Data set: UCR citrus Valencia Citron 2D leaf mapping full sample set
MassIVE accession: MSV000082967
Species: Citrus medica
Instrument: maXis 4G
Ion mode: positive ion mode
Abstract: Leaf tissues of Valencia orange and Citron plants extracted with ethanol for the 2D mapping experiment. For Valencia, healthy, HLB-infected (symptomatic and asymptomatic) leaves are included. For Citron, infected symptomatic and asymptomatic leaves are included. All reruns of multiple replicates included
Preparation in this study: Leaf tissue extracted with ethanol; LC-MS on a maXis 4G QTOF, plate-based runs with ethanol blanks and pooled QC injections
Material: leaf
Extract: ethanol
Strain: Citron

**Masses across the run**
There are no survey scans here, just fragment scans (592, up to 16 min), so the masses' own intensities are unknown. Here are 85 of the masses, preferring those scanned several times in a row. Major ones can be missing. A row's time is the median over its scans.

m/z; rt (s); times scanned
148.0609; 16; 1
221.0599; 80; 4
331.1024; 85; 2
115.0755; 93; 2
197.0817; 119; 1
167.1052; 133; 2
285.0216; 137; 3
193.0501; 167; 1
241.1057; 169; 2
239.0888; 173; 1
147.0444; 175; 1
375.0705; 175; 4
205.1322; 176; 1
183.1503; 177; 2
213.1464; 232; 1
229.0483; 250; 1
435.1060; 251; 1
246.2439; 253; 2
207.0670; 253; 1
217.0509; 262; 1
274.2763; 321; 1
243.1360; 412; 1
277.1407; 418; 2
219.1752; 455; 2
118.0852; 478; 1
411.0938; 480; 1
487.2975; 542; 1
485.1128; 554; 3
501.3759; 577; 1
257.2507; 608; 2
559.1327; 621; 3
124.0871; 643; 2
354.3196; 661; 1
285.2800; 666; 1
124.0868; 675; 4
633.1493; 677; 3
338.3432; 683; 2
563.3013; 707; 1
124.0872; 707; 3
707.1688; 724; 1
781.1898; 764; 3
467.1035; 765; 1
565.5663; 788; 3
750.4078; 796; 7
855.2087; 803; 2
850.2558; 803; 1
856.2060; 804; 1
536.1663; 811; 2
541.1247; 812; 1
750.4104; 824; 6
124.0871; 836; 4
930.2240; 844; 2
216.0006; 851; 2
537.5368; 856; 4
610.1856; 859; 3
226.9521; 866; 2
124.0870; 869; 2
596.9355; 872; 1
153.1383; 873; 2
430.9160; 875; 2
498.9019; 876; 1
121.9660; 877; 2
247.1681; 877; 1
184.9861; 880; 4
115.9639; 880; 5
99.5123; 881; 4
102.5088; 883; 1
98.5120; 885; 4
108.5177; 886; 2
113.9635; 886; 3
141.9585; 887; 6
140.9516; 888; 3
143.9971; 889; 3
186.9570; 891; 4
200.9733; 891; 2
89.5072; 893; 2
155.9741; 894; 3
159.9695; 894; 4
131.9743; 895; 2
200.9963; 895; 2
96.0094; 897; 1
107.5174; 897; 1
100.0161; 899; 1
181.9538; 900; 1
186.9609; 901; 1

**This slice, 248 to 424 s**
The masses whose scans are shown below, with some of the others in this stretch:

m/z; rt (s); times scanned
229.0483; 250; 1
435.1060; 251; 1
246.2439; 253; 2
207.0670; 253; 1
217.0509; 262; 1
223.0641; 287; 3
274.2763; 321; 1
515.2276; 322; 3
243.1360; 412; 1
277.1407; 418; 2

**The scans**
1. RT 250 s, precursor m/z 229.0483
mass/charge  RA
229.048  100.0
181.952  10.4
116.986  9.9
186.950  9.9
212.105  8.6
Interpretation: Composition C11H10NaO4+; not identified further. This ion alone may not settle the call.

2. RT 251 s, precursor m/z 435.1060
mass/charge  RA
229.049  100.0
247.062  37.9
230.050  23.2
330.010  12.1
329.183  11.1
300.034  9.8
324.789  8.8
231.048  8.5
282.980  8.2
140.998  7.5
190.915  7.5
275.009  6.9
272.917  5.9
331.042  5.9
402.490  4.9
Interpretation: Composition C22H20NaO8+; not identified further. A better scan would help confirm this.
Fragment ions: 229.049 = C13H9O4+

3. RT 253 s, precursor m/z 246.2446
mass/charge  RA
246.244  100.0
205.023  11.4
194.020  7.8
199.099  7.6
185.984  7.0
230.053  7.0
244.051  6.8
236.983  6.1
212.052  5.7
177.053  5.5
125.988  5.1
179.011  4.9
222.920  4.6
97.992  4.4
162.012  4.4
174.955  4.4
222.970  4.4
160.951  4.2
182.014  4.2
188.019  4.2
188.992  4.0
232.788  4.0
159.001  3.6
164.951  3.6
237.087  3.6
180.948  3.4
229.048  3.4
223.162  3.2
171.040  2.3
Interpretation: Ion formula probably C14H32NO2+. A better scan would help confirm this.

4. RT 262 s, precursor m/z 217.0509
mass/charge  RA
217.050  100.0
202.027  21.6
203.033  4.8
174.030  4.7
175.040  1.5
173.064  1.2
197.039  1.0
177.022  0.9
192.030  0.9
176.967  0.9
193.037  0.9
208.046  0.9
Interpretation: Composition C12H9O4+; not identified further. A better scan would help confirm this.

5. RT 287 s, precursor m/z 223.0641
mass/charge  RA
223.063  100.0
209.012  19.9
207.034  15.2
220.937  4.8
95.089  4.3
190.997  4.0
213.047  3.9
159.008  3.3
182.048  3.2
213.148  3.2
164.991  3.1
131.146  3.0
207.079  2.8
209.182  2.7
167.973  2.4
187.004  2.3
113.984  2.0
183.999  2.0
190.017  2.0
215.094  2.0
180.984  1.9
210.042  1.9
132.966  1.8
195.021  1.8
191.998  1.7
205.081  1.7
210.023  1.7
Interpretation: Likely siloxane background ion. A better scan would help confirm this.

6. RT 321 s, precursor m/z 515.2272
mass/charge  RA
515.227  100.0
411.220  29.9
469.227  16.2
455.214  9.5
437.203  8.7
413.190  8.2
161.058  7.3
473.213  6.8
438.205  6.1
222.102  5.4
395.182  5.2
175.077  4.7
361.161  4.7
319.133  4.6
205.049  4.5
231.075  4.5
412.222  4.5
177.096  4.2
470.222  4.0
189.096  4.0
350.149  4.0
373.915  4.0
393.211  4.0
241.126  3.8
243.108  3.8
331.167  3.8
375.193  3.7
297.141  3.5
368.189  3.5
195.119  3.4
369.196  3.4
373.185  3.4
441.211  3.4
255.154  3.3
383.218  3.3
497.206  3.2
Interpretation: Ion formula probably C28H35O9+.

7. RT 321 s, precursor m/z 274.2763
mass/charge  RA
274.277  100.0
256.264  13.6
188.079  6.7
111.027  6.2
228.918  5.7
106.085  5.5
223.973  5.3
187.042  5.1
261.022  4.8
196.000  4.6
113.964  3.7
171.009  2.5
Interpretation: Mass differences fit H2O to 256.264.

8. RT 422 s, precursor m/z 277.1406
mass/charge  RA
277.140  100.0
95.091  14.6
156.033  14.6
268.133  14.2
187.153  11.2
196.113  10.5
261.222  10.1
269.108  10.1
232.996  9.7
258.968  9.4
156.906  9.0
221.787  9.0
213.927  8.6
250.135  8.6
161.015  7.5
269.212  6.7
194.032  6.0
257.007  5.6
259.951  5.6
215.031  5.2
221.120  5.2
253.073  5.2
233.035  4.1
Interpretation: Ion formula probably C16H21O4+. May be an in-source fragment.

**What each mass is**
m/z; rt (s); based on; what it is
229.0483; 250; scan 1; probably C11H10NaO4+
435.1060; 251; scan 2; probably C22H20NaO8+
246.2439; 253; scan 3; tentatively C14H32NO2+
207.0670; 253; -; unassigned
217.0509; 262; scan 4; probably C12H9O4+
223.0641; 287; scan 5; probably a siloxane background ion
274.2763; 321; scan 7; unassigned
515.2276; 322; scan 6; tentatively C28H35O9+
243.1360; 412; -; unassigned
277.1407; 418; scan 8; tentatively C16H21O4+